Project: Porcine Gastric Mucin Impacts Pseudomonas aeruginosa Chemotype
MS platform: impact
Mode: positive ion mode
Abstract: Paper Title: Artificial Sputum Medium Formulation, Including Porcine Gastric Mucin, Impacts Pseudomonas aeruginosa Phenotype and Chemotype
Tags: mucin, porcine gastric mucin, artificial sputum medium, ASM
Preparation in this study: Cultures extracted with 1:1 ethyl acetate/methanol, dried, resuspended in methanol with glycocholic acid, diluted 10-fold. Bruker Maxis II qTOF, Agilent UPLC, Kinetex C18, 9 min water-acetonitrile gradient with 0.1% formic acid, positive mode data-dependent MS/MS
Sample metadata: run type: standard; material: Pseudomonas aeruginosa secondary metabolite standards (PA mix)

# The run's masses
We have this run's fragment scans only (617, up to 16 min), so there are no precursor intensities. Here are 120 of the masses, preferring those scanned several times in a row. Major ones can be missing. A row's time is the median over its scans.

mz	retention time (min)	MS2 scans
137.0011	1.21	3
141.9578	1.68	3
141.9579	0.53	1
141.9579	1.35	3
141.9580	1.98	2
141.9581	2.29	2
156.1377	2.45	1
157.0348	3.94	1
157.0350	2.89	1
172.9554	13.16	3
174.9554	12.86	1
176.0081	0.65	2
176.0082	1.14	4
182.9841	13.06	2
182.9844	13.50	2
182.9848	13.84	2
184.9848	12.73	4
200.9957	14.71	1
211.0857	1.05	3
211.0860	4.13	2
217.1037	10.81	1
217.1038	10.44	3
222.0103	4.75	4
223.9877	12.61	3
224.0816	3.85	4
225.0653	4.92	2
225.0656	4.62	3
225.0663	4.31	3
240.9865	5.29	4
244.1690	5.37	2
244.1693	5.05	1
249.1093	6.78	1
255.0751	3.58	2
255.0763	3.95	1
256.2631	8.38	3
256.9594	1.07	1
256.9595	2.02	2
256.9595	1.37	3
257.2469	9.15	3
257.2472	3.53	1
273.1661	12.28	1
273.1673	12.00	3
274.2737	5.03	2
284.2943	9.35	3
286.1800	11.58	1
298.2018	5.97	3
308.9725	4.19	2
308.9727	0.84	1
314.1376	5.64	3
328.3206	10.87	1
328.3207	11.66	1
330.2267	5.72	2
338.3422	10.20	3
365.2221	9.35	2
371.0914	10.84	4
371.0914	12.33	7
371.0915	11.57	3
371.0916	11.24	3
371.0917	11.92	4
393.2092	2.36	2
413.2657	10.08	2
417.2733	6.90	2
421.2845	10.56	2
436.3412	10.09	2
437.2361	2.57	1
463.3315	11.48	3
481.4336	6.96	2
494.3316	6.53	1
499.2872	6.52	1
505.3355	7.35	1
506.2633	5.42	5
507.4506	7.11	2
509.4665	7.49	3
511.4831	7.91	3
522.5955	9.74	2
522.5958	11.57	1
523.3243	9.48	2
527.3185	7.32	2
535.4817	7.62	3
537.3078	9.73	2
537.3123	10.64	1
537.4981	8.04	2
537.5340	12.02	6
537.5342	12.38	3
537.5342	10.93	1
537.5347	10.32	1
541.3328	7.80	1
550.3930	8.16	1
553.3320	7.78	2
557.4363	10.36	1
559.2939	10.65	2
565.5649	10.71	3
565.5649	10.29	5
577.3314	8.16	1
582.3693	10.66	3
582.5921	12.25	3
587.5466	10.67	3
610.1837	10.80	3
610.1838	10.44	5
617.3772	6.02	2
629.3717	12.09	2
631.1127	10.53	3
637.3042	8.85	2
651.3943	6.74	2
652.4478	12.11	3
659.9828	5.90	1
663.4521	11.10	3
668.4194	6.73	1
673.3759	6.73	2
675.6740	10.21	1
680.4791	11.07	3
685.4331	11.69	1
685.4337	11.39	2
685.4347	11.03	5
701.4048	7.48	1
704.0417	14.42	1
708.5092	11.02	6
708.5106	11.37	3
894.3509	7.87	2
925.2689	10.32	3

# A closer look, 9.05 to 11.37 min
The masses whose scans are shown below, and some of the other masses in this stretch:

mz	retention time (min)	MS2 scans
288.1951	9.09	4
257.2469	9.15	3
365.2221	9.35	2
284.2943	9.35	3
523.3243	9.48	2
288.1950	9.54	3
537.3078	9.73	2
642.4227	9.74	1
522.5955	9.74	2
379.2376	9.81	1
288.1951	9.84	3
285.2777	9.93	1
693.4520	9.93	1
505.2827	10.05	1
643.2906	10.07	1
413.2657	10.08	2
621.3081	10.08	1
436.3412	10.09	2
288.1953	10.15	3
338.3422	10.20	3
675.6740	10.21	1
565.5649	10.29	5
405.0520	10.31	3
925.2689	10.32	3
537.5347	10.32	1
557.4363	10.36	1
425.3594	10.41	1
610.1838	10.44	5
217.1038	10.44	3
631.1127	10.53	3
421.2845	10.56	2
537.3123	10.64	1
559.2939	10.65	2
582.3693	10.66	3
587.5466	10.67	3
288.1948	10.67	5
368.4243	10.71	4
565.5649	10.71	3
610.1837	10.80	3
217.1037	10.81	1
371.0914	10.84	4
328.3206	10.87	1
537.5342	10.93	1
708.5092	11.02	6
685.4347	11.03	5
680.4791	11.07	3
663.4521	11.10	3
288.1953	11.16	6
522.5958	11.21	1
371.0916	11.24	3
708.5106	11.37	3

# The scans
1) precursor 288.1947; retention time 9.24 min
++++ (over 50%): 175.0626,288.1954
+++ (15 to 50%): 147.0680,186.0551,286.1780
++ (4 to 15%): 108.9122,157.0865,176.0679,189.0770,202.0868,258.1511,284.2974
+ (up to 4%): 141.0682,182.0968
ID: The ion is C18H26NO2+. Confidence 1.00. Likely class: Quinolines and derivatives.
Peak assignments: m/z 288.1954 C18H26NO2+ precursor | m/z 202.0868 C12H12NO2+ (loss of C6H14) | m/z 141.0682 C11H9+

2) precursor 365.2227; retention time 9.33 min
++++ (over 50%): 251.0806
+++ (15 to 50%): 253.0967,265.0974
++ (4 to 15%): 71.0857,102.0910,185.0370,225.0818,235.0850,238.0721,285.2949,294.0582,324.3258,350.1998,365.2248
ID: Tentatively 1-(methylamino)-4-(octylamino)anthracene-9,10-dione, CCCCCCCCNc1ccc(NC)c2c1C(=O)c1ccccc1C2=O or a related isomer (C23H28N2O2, [M+H]+). Confidence 0.52. Likely class: Anthracenes.
Candidates for C23H28N2O2 [M+H]+, with the chance of each: 1-(methylamino)-4-(octylamino)anthracene-9,10-dione, CCCCCCCCNc1ccc(NC)c2c1C(=O)c1ccccc1C2=O, p=0.35 | 1-(2-ethylhexylamino)-4-(methylamino)anthracene-9,10-dione, CCCCC(CC)CNc1ccc(NC)c2c1C(=O)c1ccccc1C2=O, p=0.20 | not listed, p=0.45
Peak assignments: m/z 365.2248 C23H29N2O2+ precursor | m/z 265.0974 C16H13N2O2+ | m/z 253.0967 C15H13N2O2+ | m/z 251.0806 C15H11N2O2+ | m/z 235.0850 C15H11N2O+ | m/z 102.0910 C5H12NO+ | m/z 71.0857 C5H11+

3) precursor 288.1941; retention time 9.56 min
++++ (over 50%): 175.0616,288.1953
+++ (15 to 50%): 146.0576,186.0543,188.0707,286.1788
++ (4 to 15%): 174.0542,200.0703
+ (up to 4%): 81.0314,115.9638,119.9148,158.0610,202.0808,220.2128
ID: The ion is C18H26NO2+. Confidence 1.00. Likely class: Quinolines and derivatives.
Peak assignments: m/z 288.1953 C18H26NO2+ precursor | m/z 188.0707 C11H10NO2+ | m/z 174.0542 C10H8NO2+

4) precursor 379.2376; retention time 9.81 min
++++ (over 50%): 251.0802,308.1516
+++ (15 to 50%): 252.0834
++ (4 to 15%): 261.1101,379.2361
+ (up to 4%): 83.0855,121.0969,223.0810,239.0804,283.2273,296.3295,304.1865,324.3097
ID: C24H31N2O2+; most likely C24H30N2O2 as [M+H]+. No structure assigned. Confidence 0.97. Likely class: Anthracenes.
Candidates for C24H30N2O2 [M+H]+, with the chance of each: 1,4-bis(pentylamino)anthracene-9,10-dione, CCCCCNc1ccc(NCCCCC)c2c1C(=O)c1ccccc1C2=O, p=0.51 | 1,4-bis(3-methylbutylamino)anthracene-9,10-dione, CC(C)CCNc1ccc(NCCC(C)C)c2c1C(=O)c1ccccc1C2=O, p=0.10 | not listed, p=0.39
Peak assignments: m/z 379.2361 C24H31N2O2+ precursor | m/z 251.0802 C15H11N2O2+

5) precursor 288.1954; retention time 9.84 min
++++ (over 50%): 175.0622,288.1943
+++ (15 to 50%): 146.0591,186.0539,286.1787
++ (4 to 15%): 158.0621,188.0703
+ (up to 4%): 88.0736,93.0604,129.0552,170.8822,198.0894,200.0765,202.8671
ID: The ion is C18H26NO2+. Confidence 1.00. Likely class: Quinolines and derivatives.
Peak assignments: m/z 288.1943 C18H26NO2+ precursor | m/z 188.0703 C11H10NO2+ | m/z 146.0591 C9H8NO+

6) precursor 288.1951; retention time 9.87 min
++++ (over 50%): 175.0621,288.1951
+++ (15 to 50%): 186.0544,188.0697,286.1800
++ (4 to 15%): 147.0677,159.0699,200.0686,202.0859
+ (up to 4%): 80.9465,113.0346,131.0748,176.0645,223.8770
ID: The ion is C18H26NO2+. Confidence 1.00. Likely class: Quinolines and derivatives.
Peak assignments: m/z 288.1951 C18H26NO2+ precursor | m/z 202.0859 C12H12NO2+ (loss of C6H14) | m/z 188.0697 C11H10NO2+

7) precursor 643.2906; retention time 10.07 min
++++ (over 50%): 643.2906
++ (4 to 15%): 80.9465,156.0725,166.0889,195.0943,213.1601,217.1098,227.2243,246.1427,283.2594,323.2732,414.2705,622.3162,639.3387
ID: Best ion formula, uncertain: C33H50NaO7P2+. This ion alone may not settle the call.

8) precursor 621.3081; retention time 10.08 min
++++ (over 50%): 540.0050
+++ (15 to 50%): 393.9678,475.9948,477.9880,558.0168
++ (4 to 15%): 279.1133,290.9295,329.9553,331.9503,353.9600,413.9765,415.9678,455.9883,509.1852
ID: The ion is C33H51O7P2+. This scan alone may not settle the call. Much of the strong signal is not assigned to this ion.

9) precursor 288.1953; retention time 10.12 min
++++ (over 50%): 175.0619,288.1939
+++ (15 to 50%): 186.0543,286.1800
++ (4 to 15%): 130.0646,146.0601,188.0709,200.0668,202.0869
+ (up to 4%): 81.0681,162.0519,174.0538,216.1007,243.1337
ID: The ion is C18H26NO2+. Confidence 1.00. Likely class: Quinolines and derivatives.
Peak assignments: m/z 288.1939 C18H26NO2+ precursor | m/z 216.1007 C13H14NO2+ (loss of C5H12) | m/z 202.0869 C12H12NO2+ (loss of C6H14) | m/z 188.0709 C11H10NO2+ | m/z 146.0601 C9H8NO+ | m/z 130.0646 C9H8N+

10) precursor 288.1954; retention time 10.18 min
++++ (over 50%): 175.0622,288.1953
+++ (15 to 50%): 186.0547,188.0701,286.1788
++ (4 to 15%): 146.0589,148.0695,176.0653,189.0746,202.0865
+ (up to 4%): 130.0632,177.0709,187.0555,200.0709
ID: The ion is C18H26NO2+. Confidence 1.00. Likely class: Quinolines and derivatives.
Peak assignments: m/z 288.1953 C18H26NO2+ precursor | m/z 202.0865 C12H12NO2+ (loss of C6H14) | m/z 188.0701 C11H10NO2+ | m/z 146.0589 C9H8NO+

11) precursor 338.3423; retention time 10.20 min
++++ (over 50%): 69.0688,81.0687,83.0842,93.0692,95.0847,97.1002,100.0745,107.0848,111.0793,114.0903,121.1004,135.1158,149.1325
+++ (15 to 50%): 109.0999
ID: The ion is C22H44NO+. Confidence 1.00. Likely class: Fatty Acyls.
Peak assignments: m/z 149.1325 C11H17+ | m/z 135.1158 C10H15+ | m/z 121.1004 C9H13+ | m/z 114.0903 C6H12NO+ | m/z 111.0793 C7H11O+ | m/z 109.0999 C8H13+ | m/z 107.0848 C8H11+ | m/z 100.0745 C5H10NO+ | m/z 97.1002 C7H13+ | m/z 95.0847 C7H11+ | m/z 93.0692 C7H9+ | m/z 83.0842 C6H11+ | m/z 81.0687 C6H9+ | m/z 69.0688 C5H9+

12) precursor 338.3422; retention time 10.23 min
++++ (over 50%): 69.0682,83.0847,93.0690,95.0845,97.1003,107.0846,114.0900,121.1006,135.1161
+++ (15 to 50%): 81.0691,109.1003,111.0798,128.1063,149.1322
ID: The ion is C22H44NO+. Confidence 1.00. Likely class: Fatty Acyls.
Peak assignments: m/z 149.1322 C11H17+ | m/z 135.1161 C10H15+ | m/z 128.1063 C7H14NO+ | m/z 121.1006 C9H13+ | m/z 114.0900 C6H12NO+ | m/z 111.0798 C7H11O+ | m/z 109.1003 C8H13+ | m/z 107.0846 C8H11+ | m/z 97.1003 C7H13+ | m/z 95.0845 C7H11+ | m/z 93.0690 C7H9+ | m/z 83.0847 C6H11+ | m/z 81.0691 C6H9+

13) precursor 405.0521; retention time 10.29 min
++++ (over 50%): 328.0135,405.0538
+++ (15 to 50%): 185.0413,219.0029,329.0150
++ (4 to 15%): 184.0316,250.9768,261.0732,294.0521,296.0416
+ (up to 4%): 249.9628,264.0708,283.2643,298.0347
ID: C24H18ClS2+; most likely C24H18ClS2 as [M]+. No structure assigned. Confidence 0.93. Likely class: Thioethers.
Candidates for C24H18ClS2 [M]+, with the chance of each: Clc1ccc(Sc2ccc([S+](c3ccccc3)c3ccccc3)cc2)cc1 (in silico), p=0.15 | (4-chlorophenyl)-phenyl-(4-phenylsulfanylphenyl)sulfanium, Clc1ccc([S+](c2ccccc2)c2ccc(Sc3ccccc3)cc2)cc1, p=0.06 | not listed, p=0.79
Peak assignments: m/z 405.0538 C24H18ClS2+ precursor | m/z 261.0732 C18H13S+ | m/z 219.0029 C12H8ClS+ | m/z 185.0413 C12H9S+

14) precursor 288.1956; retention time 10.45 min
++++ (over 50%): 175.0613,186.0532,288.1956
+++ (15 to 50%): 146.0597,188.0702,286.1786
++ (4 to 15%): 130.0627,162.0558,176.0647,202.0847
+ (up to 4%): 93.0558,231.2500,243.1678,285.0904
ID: The ion is C18H26NO2+. Confidence 1.00. Likely class: Quinolines and derivatives.
Peak assignments: m/z 288.1956 C18H26NO2+ precursor | m/z 202.0847 C12H12NO2+ (loss of C6H14) | m/z 188.0702 C11H10NO2+ | m/z 146.0597 C9H8NO+

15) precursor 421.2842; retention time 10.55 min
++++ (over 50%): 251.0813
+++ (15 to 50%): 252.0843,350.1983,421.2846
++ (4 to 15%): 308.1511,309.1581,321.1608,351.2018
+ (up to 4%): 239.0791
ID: C27H37N2O2+; most likely C27H36N2O2 as [M+H]+. No structure assigned. Confidence 1.00. Likely class: Anthracenes.
Candidates for C27H36N2O2 [M+H]+, with the chance of each: 1-(2-ethylhexylamino)-4-(pentylamino)anthracene-9,10-dione, CCCCCNc1ccc(NCC(CC)CCCC)c2c1C(=O)c1ccccc1C2=O, p=0.10 | CCCCCCCCNc1ccc(NCCCCC)c2c1C(=O)c1ccccc1C2=O (in silico), p=0.09 | CCCCC(CC)CNc1ccc(NCCC(C)C)c2c1C(=O)c1ccccc1C2=O, p=0.09 | not listed, p=0.72
Peak assignments: m/z 421.2846 C27H37N2O2+ precursor | m/z 321.1608 C20H21N2O2+ | m/z 309.1581 C19H21N2O2+ | m/z 251.0813 C15H11N2O2+

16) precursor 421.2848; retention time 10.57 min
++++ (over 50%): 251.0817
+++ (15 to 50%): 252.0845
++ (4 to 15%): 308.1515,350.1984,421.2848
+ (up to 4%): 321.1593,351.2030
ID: C27H37N2O2+; most likely C27H36N2O2 as [M+H]+. No structure assigned. Confidence 0.98. Likely class: Anthracenes.
Candidates for C27H36N2O2 [M+H]+, with the chance of each: 1-(2-ethylhexylamino)-4-(pentylamino)anthracene-9,10-dione, CCCCCNc1ccc(NCC(CC)CCCC)c2c1C(=O)c1ccccc1C2=O, p=0.10 | CCCCCCCCNc1ccc(NCCCCC)c2c1C(=O)c1ccccc1C2=O (in silico), p=0.09 | CCCCC(CC)CNc1ccc(NCCC(C)C)c2c1C(=O)c1ccccc1C2=O, p=0.09 | not listed, p=0.72
Peak assignments: m/z 421.2848 C27H37N2O2+ precursor | m/z 251.0817 C15H11N2O2+

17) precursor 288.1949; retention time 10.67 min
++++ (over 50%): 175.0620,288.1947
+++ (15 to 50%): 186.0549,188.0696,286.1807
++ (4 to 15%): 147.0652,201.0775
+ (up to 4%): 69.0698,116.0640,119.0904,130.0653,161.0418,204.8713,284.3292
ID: The ion is C18H26NO2+. Confidence 1.00. Likely class: Quinolines and derivatives.
Peak assignments: m/z 288.1947 C18H26NO2+ precursor | m/z 188.0696 C11H10NO2+ | m/z 130.0653 C9H8N+

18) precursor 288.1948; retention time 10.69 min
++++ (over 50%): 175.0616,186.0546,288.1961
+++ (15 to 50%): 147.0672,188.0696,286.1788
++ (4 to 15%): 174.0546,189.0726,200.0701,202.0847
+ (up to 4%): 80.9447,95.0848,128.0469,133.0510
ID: The ion is C18H26NO2+. Confidence 1.00. Likely class: Quinolines and derivatives.
Peak assignments: m/z 288.1961 C18H26NO2+ precursor | m/z 202.0847 C12H12NO2+ (loss of C6H14) | m/z 188.0696 C11H10NO2+ | m/z 174.0546 C10H8NO2+ | m/z 95.0848 C7H11+

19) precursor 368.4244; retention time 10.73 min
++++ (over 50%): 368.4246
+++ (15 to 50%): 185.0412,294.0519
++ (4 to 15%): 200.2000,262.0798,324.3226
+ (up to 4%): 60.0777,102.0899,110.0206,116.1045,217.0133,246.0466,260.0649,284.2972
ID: Best ion formula, uncertain: C25H54N+.

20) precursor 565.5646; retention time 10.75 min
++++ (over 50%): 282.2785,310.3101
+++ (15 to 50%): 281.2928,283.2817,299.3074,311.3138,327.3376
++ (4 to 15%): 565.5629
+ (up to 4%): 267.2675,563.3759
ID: Likely N-[2-(hexadecanoylamino)ethyl]octadecanamide, CCCCCCCCCCCCCCCCCC(=O)NCCNC(=O)CCCCCCCCCCCCCCC or a close isomer (C36H72N2O2, [M+H]+). Confidence 0.73. Likely class: Fatty Acyls.
Peak assignments: m/z 565.5629 C36H73N2O2+ precursor | m/z 327.3376 C20H43N2O+ | m/z 310.3101 C20H40NO+ | m/z 282.2785 C18H36NO+ | m/z 281.2928 C18H37N2+

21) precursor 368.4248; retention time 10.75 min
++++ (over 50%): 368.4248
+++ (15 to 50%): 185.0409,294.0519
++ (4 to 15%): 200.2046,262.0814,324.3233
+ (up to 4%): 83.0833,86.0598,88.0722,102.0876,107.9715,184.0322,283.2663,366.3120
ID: Best ion formula, uncertain: C25H54N+. This scan alone may not settle the call.

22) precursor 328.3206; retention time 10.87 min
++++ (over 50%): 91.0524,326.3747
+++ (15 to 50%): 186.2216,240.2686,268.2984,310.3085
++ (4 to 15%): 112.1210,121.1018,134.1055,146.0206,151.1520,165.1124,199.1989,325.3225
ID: The ion is C20H42NO2+. Much of the strong signal is not assigned to this ion.

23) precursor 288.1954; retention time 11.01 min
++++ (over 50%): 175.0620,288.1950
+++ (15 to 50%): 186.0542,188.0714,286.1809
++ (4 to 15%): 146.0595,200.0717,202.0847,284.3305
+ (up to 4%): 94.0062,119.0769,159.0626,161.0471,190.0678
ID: The ion is C18H26NO2+. Confidence 1.00. Likely class: Quinolines and derivatives.
Peak assignments: m/z 288.1950 C18H26NO2+ precursor | m/z 202.0847 C12H12NO2+ (loss of C6H14) | m/z 188.0714 C11H10NO2+ | m/z 146.0595 C9H8NO+

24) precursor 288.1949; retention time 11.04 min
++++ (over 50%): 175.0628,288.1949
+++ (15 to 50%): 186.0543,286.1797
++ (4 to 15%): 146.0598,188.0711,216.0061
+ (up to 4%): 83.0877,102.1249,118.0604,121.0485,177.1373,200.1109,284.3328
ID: The ion is C18H26NO2+. Confidence 1.00. Likely class: Quinolines and derivatives.
Peak assignments: m/z 288.1949 C18H26NO2+ precursor | m/z 188.0711 C11H10NO2+ | m/z 146.0598 C9H8NO+

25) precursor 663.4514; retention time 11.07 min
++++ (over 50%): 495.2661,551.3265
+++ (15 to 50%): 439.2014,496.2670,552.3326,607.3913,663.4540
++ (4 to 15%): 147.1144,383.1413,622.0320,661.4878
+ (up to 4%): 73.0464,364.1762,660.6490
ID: [M+H]+ of C42H63O4P. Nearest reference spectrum Tris(2,4-di-tert-butylphenyl)phosphate, CC(C)(C)c1ccc(OP(=O)(Oc2ccc(C(C)(C)C)cc2C(C)(C)C)Oc2ccc(C(C)(C)C)cc2C(C)(C)C)c(C(C)(C)C)c1; the fit is partial, so an isomer is as likely. Class: Organic phosphoric acids and derivatives.
Peak assignments: m/z 663.4540 C42H64O4P+ precursor | m/z 607.3913 C38H56O4P+ (loss of C4H8) | m/z 551.3265 C34H48O4P+ | m/z 495.2661 C30H40O4P+ | m/z 439.2014 C26H32O4P+ | m/z 383.1413 C22H24O4P+

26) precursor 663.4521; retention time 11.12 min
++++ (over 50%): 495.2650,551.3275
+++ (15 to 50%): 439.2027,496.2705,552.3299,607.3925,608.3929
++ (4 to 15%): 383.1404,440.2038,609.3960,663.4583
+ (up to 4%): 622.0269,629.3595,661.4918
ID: [M+H]+ of Tris(2,4-di-tert-butylphenyl)phosphate (C42H63O4P); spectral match. CC(C)(C)c1ccc(OP(=O)(Oc2ccc(C(C)(C)C)cc2C(C)(C)C)Oc2ccc(C(C)(C)C)cc2C(C)(C)C)c(C(C)(C)C)c1 Isomers are not excluded. Belongs to Organic acids and derivatives / Organic phosphoric acids and derivatives.
Peak assignments: m/z 663.4583 C42H64O4P+ precursor | m/z 607.3925 C38H56O4P+ (loss of C4H8) | m/z 551.3275 C34H48O4P+ | m/z 495.2650 C30H40O4P+ | m/z 439.2027 C26H32O4P+ | m/z 383.1404 C22H24O4P+

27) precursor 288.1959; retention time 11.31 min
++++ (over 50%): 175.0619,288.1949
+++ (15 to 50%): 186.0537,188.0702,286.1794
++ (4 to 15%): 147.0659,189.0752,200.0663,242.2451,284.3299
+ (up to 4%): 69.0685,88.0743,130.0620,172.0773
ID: The ion is C18H26NO2+. Confidence 1.00. Likely class: Quinolines and derivatives.
Peak assignments: m/z 288.1949 C18H26NO2+ precursor | m/z 188.0702 C11H10NO2+ | m/z 88.0743 C4H10NO+

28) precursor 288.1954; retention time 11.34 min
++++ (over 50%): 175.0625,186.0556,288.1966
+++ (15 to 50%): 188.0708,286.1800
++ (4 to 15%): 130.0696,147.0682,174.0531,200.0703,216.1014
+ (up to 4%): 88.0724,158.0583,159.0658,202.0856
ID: The ion is C18H26NO2+. Confidence 1.00. Likely class: Quinolines and derivatives.
Peak assignments: m/z 288.1966 C18H26NO2+ precursor | m/z 216.1014 C13H14NO2+ (loss of C5H12) | m/z 188.0708 C11H10NO2+ | m/z 174.0531 C10H8NO2+

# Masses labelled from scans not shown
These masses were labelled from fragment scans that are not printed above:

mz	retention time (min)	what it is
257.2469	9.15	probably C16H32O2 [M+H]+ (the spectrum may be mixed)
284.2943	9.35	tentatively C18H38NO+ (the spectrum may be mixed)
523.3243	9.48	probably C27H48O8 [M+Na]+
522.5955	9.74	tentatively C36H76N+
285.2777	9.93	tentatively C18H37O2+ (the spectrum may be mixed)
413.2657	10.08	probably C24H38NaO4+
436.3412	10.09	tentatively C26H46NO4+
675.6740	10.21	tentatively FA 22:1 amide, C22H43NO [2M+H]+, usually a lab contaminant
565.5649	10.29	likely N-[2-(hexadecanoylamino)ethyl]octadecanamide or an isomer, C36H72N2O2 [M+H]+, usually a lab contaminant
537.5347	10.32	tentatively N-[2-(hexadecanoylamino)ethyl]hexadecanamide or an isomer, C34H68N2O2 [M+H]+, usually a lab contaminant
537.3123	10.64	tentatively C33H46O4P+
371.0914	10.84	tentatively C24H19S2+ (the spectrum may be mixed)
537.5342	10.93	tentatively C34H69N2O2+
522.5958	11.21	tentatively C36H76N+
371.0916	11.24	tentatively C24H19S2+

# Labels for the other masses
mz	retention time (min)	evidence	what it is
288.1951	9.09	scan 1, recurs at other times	C18H26NO2+ (perhaps background, or a peak's tail)
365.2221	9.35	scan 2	tentatively 1-(methylamino)-4-(octylamino)anthracene-9,10-dione or an isomer, C23H28N2O2 [M+H]+, usually a lab contaminant
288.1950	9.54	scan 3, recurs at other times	C18H26NO2+ (perhaps background, or a peak's tail)
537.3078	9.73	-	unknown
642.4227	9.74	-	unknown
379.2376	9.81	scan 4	probably C24H30N2O2 [M+H]+
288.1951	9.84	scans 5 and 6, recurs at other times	C18H26NO2+ (perhaps background, or a peak's tail)
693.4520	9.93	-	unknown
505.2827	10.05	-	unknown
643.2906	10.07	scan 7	tentatively C33H50NaO7P2+
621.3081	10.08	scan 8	probably C33H51O7P2+ (the spectrum may be mixed)
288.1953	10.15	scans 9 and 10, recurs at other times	C18H26NO2+ (perhaps background, or a peak's tail)
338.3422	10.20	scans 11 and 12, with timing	probably [M+H]+ of the molecule that gives 675.6740 (tentatively FA 22:1 amide), usually a lab contaminant
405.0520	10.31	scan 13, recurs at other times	probably C24H18ClS2 [M]+ (perhaps background, or a peak's tail)
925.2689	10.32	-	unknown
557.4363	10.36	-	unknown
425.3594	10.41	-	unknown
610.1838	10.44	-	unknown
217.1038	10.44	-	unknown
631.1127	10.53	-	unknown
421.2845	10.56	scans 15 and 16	probably C27H36N2O2 [M+H]+
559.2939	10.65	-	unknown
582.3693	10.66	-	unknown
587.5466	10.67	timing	probably [M+Na]+ of the molecule that gives 565.5649 (likely N-[2-(hexadecanoylamino)ethyl]octadecanamide or an isomer), usually a lab contaminant
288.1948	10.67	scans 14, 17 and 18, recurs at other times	C18H26NO2+ (perhaps background, or a peak's tail)
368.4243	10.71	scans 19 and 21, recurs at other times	tentatively C25H54N+ (perhaps background, or a peak's tail)
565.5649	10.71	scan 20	likely N-[2-(hexadecanoylamino)ethyl]octadecanamide or an isomer, C36H72N2O2 [M+H]+, usually a lab contaminant
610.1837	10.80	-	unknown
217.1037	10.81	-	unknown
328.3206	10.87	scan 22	probably C20H42NO2+ (the spectrum may be mixed)
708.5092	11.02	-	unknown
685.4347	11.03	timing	probably [M+Na]+ of the molecule that gives 663.4521 (putatively Tris(2,4-di-tert-butylphenyl)phosphate), usually a lab contaminant
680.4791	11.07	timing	probably [M+NH4]+ of the molecule that gives 663.4521 (putatively Tris(2,4-di-tert-butylphenyl)phosphate), usually a lab contaminant
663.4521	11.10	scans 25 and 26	putatively Tris(2,4-di-tert-butylphenyl)phosphate, C42H63O4P [M+H]+, usually a lab contaminant
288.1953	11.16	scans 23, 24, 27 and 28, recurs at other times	C18H26NO2+ (perhaps background, or a peak's tail)
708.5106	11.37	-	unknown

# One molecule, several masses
- At 10.21 min, 2 masses probably come from one molecule, tentatively FA 22:1 amide (C22H43NO), usually a lab contaminant: 675.6740 [2M+H]+ and 338.3422 [M+H]+.
- At 10.71 min, 2 masses probably come from one molecule, likely N-[2-(hexadecanoylamino)ethyl]octadecanamide or an isomer (C36H72N2O2), usually a lab contaminant: 565.5649 [M+H]+ and 587.5466 [M+Na]+.
- At 11.10 min, 3 masses probably come from one molecule, putatively Tris(2,4-di-tert-butylphenyl)phosphate (C42H63O4P), usually a lab contaminant: 663.4521 [M+H]+, 685.4347 [M+Na]+ and 680.4791 [M+NH4]+.